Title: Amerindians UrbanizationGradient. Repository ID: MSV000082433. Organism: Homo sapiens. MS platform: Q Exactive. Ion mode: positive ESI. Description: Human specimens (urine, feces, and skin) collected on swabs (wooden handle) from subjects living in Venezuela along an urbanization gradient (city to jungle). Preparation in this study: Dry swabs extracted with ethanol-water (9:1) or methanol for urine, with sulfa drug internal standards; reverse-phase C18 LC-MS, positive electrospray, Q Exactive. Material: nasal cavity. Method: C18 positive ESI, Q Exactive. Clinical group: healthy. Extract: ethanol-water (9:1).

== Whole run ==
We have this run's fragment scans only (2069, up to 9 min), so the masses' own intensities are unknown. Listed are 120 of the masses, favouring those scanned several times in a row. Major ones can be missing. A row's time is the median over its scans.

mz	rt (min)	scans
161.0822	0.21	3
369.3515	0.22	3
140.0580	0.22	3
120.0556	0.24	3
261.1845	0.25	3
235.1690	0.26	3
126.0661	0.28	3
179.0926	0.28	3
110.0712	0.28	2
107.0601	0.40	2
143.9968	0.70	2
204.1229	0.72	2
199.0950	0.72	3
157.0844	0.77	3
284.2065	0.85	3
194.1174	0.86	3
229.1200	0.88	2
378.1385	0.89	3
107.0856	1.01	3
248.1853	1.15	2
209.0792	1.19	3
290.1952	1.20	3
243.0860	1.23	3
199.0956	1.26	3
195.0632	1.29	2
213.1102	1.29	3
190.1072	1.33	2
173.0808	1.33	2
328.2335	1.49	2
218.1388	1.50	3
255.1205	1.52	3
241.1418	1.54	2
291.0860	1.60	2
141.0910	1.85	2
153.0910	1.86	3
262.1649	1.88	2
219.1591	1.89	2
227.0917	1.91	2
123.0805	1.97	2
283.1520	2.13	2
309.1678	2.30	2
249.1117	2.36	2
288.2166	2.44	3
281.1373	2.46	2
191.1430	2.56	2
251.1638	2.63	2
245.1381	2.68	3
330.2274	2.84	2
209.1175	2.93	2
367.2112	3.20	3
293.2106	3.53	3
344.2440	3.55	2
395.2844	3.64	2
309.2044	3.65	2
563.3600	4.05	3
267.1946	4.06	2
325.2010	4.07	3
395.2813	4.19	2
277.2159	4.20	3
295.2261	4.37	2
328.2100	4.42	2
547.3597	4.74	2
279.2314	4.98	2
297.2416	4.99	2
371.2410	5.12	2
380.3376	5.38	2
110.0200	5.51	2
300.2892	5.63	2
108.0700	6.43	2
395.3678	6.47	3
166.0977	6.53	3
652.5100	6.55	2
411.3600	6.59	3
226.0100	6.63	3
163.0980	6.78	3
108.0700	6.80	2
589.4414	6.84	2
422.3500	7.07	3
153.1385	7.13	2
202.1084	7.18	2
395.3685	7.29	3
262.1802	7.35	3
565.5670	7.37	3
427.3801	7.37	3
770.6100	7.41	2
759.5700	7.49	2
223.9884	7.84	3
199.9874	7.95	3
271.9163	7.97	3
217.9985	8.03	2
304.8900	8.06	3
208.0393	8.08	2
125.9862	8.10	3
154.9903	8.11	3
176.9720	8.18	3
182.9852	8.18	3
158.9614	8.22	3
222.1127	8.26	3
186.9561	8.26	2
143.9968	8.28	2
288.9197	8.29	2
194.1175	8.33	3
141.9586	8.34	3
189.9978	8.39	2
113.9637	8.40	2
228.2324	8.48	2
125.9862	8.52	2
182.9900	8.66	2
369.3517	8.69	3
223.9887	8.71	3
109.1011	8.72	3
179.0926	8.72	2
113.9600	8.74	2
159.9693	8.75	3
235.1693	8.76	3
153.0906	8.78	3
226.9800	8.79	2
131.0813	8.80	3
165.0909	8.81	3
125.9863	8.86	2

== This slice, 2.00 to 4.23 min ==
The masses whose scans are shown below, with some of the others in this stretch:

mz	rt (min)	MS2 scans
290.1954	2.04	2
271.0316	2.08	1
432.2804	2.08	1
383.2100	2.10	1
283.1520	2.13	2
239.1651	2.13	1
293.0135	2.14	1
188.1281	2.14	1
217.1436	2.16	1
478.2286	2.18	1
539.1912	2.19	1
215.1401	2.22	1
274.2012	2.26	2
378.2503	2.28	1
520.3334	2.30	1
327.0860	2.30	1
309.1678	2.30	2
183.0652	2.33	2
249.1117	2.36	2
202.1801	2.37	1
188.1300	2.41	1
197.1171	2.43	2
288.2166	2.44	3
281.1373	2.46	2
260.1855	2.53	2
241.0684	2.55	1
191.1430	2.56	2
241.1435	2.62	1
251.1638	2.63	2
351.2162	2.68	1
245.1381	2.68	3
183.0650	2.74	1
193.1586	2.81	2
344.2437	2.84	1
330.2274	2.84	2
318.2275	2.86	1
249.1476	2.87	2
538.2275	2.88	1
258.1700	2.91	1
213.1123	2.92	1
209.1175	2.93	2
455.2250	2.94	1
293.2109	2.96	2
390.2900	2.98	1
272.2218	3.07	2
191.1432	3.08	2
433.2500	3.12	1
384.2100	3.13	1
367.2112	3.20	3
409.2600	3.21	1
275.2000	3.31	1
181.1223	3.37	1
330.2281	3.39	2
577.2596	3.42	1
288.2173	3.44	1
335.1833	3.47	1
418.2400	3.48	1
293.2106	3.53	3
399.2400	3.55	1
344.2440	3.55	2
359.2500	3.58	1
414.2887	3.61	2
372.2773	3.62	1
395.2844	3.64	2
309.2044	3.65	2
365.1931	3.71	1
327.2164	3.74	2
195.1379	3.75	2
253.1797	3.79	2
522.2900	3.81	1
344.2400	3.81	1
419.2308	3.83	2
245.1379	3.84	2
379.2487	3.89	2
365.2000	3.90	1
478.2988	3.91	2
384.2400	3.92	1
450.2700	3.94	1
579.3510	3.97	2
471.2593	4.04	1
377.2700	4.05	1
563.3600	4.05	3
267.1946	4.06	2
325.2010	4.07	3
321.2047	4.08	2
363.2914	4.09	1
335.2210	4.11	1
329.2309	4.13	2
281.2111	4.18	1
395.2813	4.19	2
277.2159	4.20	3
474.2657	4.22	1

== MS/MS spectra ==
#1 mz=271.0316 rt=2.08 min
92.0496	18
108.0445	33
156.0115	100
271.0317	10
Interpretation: Putatively sulfamethizole (C9H10N4O2S2, [M+H]+): c1cc(S(=O)(=O)Nc2nnc(C)s2)ccc1N. Class: Benzene and substituted derivatives.
Fragment ions:
271.0317: precursor
156.0115: C6H6NO2S+
108.0445: C6H6NO+
92.0496: C6H6N+

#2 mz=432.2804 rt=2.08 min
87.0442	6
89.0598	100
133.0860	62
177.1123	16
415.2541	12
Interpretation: Likely Nonaethylene glycol, OCCOCCOCCOCCOCCOCCOCCOCCOCCO (C18H38O10, [M+NH4]+). (p = 0.88). Class: Organooxygen compounds.
Chance of each structure for C18H38O10 [M+NH4]+:
Nonaethylene glycol, OCCOCCOCCOCCOCCOCCOCCOCCOCCO (88%)
not listed (12%)
Fragment ions:
415.2541: C18H39O10+ (NH3 lost)
177.1123: C8H17O4+
89.0598: C4H9O2+
87.0442: C4H7O2+

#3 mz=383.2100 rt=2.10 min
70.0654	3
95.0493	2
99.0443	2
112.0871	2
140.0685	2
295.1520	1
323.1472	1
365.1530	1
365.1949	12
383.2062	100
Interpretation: Low-mass fragments fit 70.0654 C4H8N+.

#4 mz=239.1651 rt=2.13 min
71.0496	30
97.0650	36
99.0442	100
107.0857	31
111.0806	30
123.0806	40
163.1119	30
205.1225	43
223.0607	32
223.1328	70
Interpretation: Best ion formula, uncertain: C14H23O3+. (p = 0.55).
Fragment ions:
223.1328: C13H19O3+ (CH4 lost)
205.1225: C13H17O2+
163.1119: C11H15O+ (C3H8O2 lost)
111.0806: C7H11O+
107.0857: C8H11+
99.0442: C5H7O2+
97.0650: C6H9O+
71.0496: C4H7O+

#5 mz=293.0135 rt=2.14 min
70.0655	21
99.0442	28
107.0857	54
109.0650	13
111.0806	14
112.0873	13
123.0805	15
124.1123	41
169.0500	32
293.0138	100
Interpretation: Elutes with scan 1, and together they fit one molecule, C9H10N4O2S2, as [M+H]+ there and [M+Na]+ here. So this ion is probably C9H10N4NaO2S2+.

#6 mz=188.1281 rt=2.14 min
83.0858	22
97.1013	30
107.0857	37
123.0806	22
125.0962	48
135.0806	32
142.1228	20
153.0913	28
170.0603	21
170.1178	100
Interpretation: Tentatively 9-amino-9-oxononanoic acid, NC(=O)CCCCCCCC(=O)O (C9H17NO3, [M+H]+). (p = 0.51). Class: Fatty Acyls.
Chance of each structure for C9H17NO3 [M+H]+:
9-amino-9-oxononanoic acid, NC(=O)CCCCCCCC(=O)O (51%)
8-amino-7-oxononanoic acid, CC(N)C(=O)CCCCCC(=O)O (7%)
8-amino-2-methyl-8-oxooctanoic acid, CC(CCCCCC(N)=O)C(=O)O (5%)
not listed (37%)
Fragment ions:
170.1178: C9H16NO2+ (H2O lost)
153.0913: C9H13O2+ (H2O + NH3 lost)
142.1228: C8H16NO+ (CH2O2 lost)
135.0806: C9H11O+ (2 H2O + NH3 lost)
107.0857: C8H11+
97.1013: C7H13+ (C2H5NO3 lost)
83.0858: C6H11+

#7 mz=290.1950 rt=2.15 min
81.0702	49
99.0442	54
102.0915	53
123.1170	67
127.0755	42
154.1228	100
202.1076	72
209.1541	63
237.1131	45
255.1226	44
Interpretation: Best ion formula, uncertain: C14H28NO5+. A better scan would help confirm this. (p = 0.74).
Fragment ions:
209.1541: C13H21O2+
202.1076: C9H16NO4+ (C5H12O lost)
154.1228: C9H16NO+
127.0755: C7H11O2+
123.1170: C9H15+
102.0915: C5H12NO+
99.0442: C5H7O2+
81.0702: C6H9+

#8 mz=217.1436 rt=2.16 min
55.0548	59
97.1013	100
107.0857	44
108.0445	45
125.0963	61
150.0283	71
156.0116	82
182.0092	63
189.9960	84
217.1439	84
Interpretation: A weak lead: MG 8:1, C11H20O4, [M+H]+.

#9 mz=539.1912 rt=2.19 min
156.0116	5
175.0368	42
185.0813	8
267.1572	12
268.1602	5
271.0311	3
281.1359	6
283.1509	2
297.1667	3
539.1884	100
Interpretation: [M+Na]+ of C27H32O10; a weak lead is COc1cc(C(O)C(CO)Oc2ccc(C(O)C(CO)c3ccc(O)c(OC)c3)cc2OC)ccc1O or something close to it. This ion alone may not settle the call. (p = 0.51).
Fragment ions:
539.1884: precursor
283.1509: C13H24NaO5+
281.1359: C13H22NaO5+
267.1572: C13H24NaO4+
185.0813: C9H13O4+
175.0368: C8H8NaO3+

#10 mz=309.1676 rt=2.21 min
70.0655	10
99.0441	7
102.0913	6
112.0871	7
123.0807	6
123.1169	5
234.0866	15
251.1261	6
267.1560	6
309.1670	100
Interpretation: Mass differences fit C2H2O to 267.1560. Low-mass fragments fit 123.1169 C9H15+, 70.0655 C4H8N+.

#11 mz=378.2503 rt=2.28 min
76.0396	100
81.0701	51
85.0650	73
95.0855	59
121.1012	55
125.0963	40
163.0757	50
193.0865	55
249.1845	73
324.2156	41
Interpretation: Low-mass fragments fit 95.0855 C7H11+, 81.0701 C6H9+, 76.0396 C2H6NO2+. Tentative formulas, best first: C18H36NO7+, score 0.37.

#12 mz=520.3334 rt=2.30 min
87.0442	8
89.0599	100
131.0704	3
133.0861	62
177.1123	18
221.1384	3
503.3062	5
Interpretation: Neutral formula C22H46O12 ([M+NH4]+); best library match undecaethylene glycol, SMILES OCCOCCOCCOCCOCCOCCOCCOCCOCCOCCOCCO. Compound class: Organic oxygen compounds / Organooxygen compounds.
Fragment ions:
503.3062: C22H47O12+ (NH3 lost)
221.1384: C10H21O5+
177.1123: C8H17O4+
131.0704: C6H11O3+
89.0599: C4H9O2+
87.0442: C4H7O2+

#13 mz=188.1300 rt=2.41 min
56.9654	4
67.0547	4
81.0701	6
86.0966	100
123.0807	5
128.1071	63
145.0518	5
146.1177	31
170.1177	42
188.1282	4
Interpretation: Low-mass fragments fit 86.0966 C5H12N+, 81.0701 C6H9+.

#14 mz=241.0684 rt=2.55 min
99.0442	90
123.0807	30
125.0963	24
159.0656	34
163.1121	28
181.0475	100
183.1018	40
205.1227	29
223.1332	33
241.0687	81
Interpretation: Ion C9H14NaO6+, likely [M+Na]+ of C9H14O6; structure open. (p = 0.98).
Fragment ions:
241.0687: precursor
181.0475: C7H10NaO4+ (C2H4O2 lost)
159.0656: C7H11O4+ (C2H3NaO2 lost)
99.0442: C5H7O2+

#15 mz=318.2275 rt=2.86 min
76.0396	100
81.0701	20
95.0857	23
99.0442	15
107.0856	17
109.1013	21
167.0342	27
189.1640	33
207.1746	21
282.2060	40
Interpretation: Best ion formula, uncertain: C16H32NO5+. (p = 0.51).
Fragment ions:
282.2060: C16H28NO3+ (2 H2O lost)
207.1746: C14H23O+
189.1640: C14H21+
109.1013: C8H13+
107.0856: C8H11+
99.0442: C5H7O2+
95.0857: C7H11+
81.0701: C6H9+
76.0396: C2H6NO2+

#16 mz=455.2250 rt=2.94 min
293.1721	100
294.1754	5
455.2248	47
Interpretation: Ion C21H36NaO9+, likely [M+Na]+ of C21H36O9; structure open. (p = 0.94).
Chance of each structure for C21H36O9 [M+Na]+:
Glucosyl (2E,6E,10x)-10,11-dihydroxy-2,6-farnesadienoate, CC(=CC(=O)OC1OC(CO)C(O)C(O)C1O)CCC=C(C)CCC(O)C(C)(C)O (16%)
not listed (84%)
Fragment ions:
455.2248: precursor
293.1721: C15H26NaO4+

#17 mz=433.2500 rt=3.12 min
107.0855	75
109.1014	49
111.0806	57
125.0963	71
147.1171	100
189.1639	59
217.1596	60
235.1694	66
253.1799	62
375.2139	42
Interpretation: Low-mass fragments fit 147.1171 C11H15+, 109.1014 C8H13+, 107.0855 C8H11+. Tentative formulas, best first: C25H38O4P+, score 0.18.

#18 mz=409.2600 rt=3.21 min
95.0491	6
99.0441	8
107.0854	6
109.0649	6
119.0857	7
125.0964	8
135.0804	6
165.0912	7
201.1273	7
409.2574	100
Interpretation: C23H37O6+ fits the precursor's mass; [M+H]+ of C23H36O6. Structure not assigned.
Fragment ions:
409.2574: precursor
201.1273: C14H17O+
165.0912: C10H13O2+
135.0804: C9H11O+
119.0857: C9H11+
109.0649: C7H9O+
107.0854: C8H11+
99.0441: C5H7O2+
95.0491: C6H7O+

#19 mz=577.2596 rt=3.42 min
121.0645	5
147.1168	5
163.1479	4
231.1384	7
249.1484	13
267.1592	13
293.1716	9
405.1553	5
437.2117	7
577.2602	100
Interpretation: Low-mass fragments fit 163.1479 C12H19+, 147.1168 C11H15+.

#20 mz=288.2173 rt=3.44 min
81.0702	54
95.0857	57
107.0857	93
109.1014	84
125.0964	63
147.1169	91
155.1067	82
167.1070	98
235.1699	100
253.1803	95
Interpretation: Ion C15H30NO4+, likely [M+NH4]+ of C15H26O4; structure open. (p = 0.96).
Fragment ions:
253.1803: C15H25O3+ (H2O + NH3 lost)
235.1699: C15H23O2+ (2 H2O + NH3 lost)
155.1067: C9H15O2+
147.1169: C11H15+
109.1014: C8H13+
107.0857: C8H11+
95.0857: C7H11+
81.0702: C6H9+

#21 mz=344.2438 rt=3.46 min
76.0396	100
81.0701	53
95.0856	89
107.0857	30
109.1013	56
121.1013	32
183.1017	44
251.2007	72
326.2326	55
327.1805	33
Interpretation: Ion C18H34NO5+, likely [M+H]+ of C18H33NO5; structure open. (p = 0.72).
Chance of each structure for C18H33NO5 [M+H]+:
O=C(O)CNC(=O)CCCCCCCCC(=O)CCCCCCO (in silico) (11%)
not listed (89%)
Fragment ions:
326.2326: C18H32NO4+ (H2O lost)
251.2007: C16H27O2+ (C2H7NO3 lost)
183.1017: C10H15O3+
109.1013: C8H13+
107.0857: C8H11+
95.0856: C7H11+
81.0701: C6H9+
76.0396: C2H6NO2+

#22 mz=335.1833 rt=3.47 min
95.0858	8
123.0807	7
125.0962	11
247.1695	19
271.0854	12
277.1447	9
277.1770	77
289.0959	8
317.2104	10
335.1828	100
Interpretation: Ion C17H28NaO5+, likely [M+Na]+ of C17H28O5; structure open. This ion alone may not settle the call. (p = 0.92).
Fragment ions:
335.1828: precursor
277.1770: C15H26NaO3+ (C2H2O2 lost)
247.1695: C16H23O2+
95.0858: C7H11+

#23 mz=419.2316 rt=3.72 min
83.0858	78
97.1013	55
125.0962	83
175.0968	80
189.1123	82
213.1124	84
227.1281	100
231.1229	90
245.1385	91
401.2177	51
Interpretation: Low-mass fragments fit 97.1013 C7H13+, 83.0858 C6H11+. Tentative formulas, best first: C18H35N4O5S+, score 0.12.

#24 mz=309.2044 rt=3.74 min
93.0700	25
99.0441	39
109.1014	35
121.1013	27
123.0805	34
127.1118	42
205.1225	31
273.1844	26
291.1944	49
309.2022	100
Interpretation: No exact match. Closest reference: FA 18:3;O2 ([M+H-H2O]+ 293.2111), shifted by +15.9949 (+O). (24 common, 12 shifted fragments) That gives C18H29O4+. Treat the relationship as a lead only.
Fragment ions:
291.1944: C18H27O3+ (H2O lost)
205.1225: C13H17O2+
109.1014: C8H13+
99.0441: C5H7O2+
93.0700: C7H9+

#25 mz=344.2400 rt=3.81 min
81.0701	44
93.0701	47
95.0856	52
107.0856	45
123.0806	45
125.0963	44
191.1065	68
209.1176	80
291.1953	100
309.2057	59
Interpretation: The ion is C16H35NNaO5+. This ion alone may not settle the call. (p = 0.93).
Fragment ions:
107.0856: C8H11+
95.0856: C7H11+
93.0701: C7H9+
81.0701: C6H9+

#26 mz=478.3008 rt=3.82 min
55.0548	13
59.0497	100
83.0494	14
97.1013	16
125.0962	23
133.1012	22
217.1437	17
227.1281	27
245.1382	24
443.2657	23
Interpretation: Ion C23H44NO9+, likely [M+NH4]+ of C23H40O9; structure open. (p = 0.76).
Fragment ions:
443.2657: C23H39O8+ (H2O + NH3 lost)
245.1382: C12H21O5+
227.1281: C12H19O4+
217.1437: C11H21O4+
97.1013: C7H13+
83.0494: C5H7O+
59.0497: C3H7O+
55.0548: C4H7+

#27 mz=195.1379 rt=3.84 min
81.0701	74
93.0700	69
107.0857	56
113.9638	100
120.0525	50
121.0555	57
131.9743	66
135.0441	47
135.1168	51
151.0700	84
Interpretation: Ion C12H19O2+, likely [M+H]+ of C12H18O2; structure open. (p = 0.73).
Fragment ions:
135.1168: C10H15+ (C2H4O2 lost)
107.0857: C8H11+ (C4H8O2 lost)
93.0700: C7H9+
81.0701: C6H9+

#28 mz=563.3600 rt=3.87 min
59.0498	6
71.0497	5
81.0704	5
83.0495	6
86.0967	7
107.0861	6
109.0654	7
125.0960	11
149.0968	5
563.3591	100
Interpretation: Low-mass fragments fit 149.0968 C10H13O+, 109.0654 C7H9O+, 107.0861 C8H11+, 86.0967 C5H12N+, 83.0495 C5H7O+, 81.0704 C6H9+, 71.0497 C4H7O+, 59.0498 C3H7O+.

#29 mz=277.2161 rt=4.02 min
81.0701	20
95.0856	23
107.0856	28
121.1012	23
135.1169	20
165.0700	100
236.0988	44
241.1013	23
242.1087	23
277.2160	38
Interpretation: The ion is C18H29O2+. (p = 0.98).
Fragment ions:
277.2160: precursor
135.1169: C10H15+
107.0856: C8H11+
95.0856: C7H11+
81.0701: C6H9+

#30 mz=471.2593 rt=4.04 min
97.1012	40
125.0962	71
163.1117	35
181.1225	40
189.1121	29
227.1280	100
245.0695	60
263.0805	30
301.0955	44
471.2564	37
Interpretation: Ion C24H39O9+, likely [M+H]+ of C24H38O9; structure open. (p = 0.76).
Fragment ions:
471.2564: precursor
227.1280: C12H19O4+
189.1121: C9H17O4+
181.1225: C11H17O2+
163.1117: C11H15O+
97.1012: C7H13+

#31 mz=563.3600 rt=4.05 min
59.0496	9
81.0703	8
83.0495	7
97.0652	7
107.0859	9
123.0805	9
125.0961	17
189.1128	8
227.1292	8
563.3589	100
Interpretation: Low-mass fragments fit 107.0859 C8H11+, 97.0652 C6H9O+, 83.0495 C5H7O+, 81.0703 C6H9+, 59.0496 C3H7O+.

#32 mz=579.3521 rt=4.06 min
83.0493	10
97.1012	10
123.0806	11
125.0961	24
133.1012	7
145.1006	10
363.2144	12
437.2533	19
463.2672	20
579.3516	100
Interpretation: Best ion formula, uncertain: C32H51O9+. This ion alone may not settle the call. (p = 0.63).
Fragment ions:
579.3516: precursor
463.2672: C26H39O7+
437.2533: C24H37O7+
145.1006: C11H13+
97.1012: C7H13+
83.0493: C5H7O+

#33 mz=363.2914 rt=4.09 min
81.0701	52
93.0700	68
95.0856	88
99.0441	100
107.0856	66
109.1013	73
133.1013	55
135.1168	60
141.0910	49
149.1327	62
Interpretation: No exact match. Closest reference: Androstane-3,17-diol, CC12CCC3C(CCC4CC(O)CCC43C)C1CCC2O ([M+H]+ 293.2475), shifted by +70.0419 (+C4H6O). (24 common, 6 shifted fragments) Formula C23H38O3, [M+H]+. The scaffold is a hypothesis.
Fragment ions:
149.1327: C11H17+
141.0910: C8H13O2+
135.1168: C10H15+
109.1013: C8H13+
107.0856: C8H11+
95.0856: C7H11+
93.0700: C7H9+
81.0701: C6H9+

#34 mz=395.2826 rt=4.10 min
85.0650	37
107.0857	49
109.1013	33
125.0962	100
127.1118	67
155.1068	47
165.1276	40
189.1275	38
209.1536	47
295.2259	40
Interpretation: Low-mass fragments fit 109.1013 C8H13+, 107.0857 C8H11+. Tentative formulas, best first: C20H43O5S+, score 0.15; C22H40N2O2P+, score 0.08.

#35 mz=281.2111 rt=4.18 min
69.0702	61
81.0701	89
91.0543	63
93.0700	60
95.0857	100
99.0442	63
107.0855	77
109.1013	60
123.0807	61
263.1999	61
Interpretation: The ion is C17H29O3+. (p = 1.00).
Fragment ions:
263.1999: C17H27O2+ (H2O lost)
109.1013: C8H13+
107.0855: C8H11+
99.0442: C5H7O2+
95.0857: C7H11+
93.0700: C7H9+
91.0543: C7H7+
81.0701: C6H9+
69.0702: C5H9+

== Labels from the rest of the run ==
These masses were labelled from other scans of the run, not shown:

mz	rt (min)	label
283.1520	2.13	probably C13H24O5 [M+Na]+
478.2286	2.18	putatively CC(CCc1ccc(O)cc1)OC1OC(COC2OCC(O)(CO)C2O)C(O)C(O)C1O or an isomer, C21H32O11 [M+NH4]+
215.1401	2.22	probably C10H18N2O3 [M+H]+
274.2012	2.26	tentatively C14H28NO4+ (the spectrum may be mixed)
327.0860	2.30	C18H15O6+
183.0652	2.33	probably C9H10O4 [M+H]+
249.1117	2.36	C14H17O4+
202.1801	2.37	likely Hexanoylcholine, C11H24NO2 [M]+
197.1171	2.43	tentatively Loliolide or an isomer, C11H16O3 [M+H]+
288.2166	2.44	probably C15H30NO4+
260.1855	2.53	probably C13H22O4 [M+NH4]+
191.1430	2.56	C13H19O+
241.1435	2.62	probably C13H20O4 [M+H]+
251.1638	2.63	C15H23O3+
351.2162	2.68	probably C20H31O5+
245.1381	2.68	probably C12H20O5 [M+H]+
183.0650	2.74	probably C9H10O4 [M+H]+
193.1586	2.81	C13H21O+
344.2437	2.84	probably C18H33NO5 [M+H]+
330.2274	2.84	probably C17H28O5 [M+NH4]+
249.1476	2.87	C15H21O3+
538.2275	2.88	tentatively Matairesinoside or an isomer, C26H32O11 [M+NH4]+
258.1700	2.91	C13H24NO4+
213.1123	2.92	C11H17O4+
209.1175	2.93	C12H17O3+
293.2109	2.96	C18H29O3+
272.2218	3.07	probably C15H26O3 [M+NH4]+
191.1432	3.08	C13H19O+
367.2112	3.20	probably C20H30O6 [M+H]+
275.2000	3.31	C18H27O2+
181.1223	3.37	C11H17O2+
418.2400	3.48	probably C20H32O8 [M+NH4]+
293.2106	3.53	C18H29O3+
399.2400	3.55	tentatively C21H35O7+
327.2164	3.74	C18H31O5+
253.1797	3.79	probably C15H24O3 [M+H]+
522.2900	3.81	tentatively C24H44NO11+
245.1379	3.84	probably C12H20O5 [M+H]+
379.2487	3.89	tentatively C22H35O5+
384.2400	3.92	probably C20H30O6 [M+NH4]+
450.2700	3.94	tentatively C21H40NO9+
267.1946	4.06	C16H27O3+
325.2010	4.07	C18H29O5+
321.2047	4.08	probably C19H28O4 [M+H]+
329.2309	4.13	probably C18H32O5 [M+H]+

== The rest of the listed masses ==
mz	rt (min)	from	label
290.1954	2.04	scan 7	tentatively C14H28NO5+
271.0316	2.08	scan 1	putatively sulfamethizole, C9H10N4O2S2 [M+H]+, often an added standard
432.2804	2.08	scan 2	likely Nonaethylene glycol, C18H38O10 [M+NH4]+, usually a lab contaminant
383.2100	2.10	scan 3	unlabelled
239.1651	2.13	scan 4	tentatively C14H23O3+
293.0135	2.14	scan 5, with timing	probably [M+Na]+ of the molecule that gives 271.0316 (putatively sulfamethizole), often an added standard
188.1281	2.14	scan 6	tentatively 9-amino-9-oxononanoic acid, C9H17NO3 [M+H]+
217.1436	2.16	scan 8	tentatively MG 8:1, C11H20O4 [M+H]+
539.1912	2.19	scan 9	tentatively COc1cc(C(O)C(CO)Oc2ccc(C(O)C(CO)c3ccc(O)c(OC)c3)cc2OC)ccc1O or an isomer, C27H32O10 [M+Na]+
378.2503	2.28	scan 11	unlabelled
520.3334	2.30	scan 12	putatively undecaethylene glycol, C22H46O12 [M+NH4]+, usually a lab contaminant
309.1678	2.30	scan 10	unlabelled
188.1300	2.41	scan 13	unlabelled
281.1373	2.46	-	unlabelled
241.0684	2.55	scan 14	probably C9H14O6 [M+Na]+
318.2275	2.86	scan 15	tentatively C16H32NO5+
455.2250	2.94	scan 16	probably C21H36O9 [M+Na]+
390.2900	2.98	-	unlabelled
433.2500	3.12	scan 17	unlabelled
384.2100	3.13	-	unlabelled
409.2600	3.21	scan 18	probably C23H36O6 [M+H]+
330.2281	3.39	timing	probably [M+NH4]+ of the molecule that gives 335.1833 (C17H28O5)
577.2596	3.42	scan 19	unlabelled
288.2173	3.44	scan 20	probably C15H26O4 [M+NH4]+
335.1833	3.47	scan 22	probably C17H28O5 [M+Na]+
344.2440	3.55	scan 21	probably C18H33NO5 [M+H]+
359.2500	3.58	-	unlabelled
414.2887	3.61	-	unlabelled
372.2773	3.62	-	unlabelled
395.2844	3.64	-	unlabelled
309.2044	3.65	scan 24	C18H29O4+
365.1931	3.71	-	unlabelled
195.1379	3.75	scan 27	probably C12H18O2 [M+H]+
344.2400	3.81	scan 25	probably C16H35NNaO5+
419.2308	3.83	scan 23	unlabelled
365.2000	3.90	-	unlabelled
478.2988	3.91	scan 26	probably C23H40O9 [M+NH4]+
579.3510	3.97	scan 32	tentatively C32H51O9+
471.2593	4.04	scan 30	probably C24H38O9 [M+H]+
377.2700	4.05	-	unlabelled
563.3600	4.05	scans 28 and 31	unlabelled
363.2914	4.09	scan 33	probably C23H38O3 [M+H]+
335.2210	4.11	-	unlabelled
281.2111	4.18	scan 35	C17H29O3+
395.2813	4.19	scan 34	unlabelled
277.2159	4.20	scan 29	C18H29O2+
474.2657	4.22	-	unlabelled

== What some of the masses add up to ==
- At 2.08 min, 2 masses probably come from one molecule, putatively sulfamethizole (C9H10N4O2S2), often an added standard: 271.0316 [M+H]+ and 293.0135 [M+Na]+.
- At 3.47 min, 2 masses probably come from one molecule, C17H28O5: 335.1833 [M+Na]+ and 330.2281 [M+NH4]+.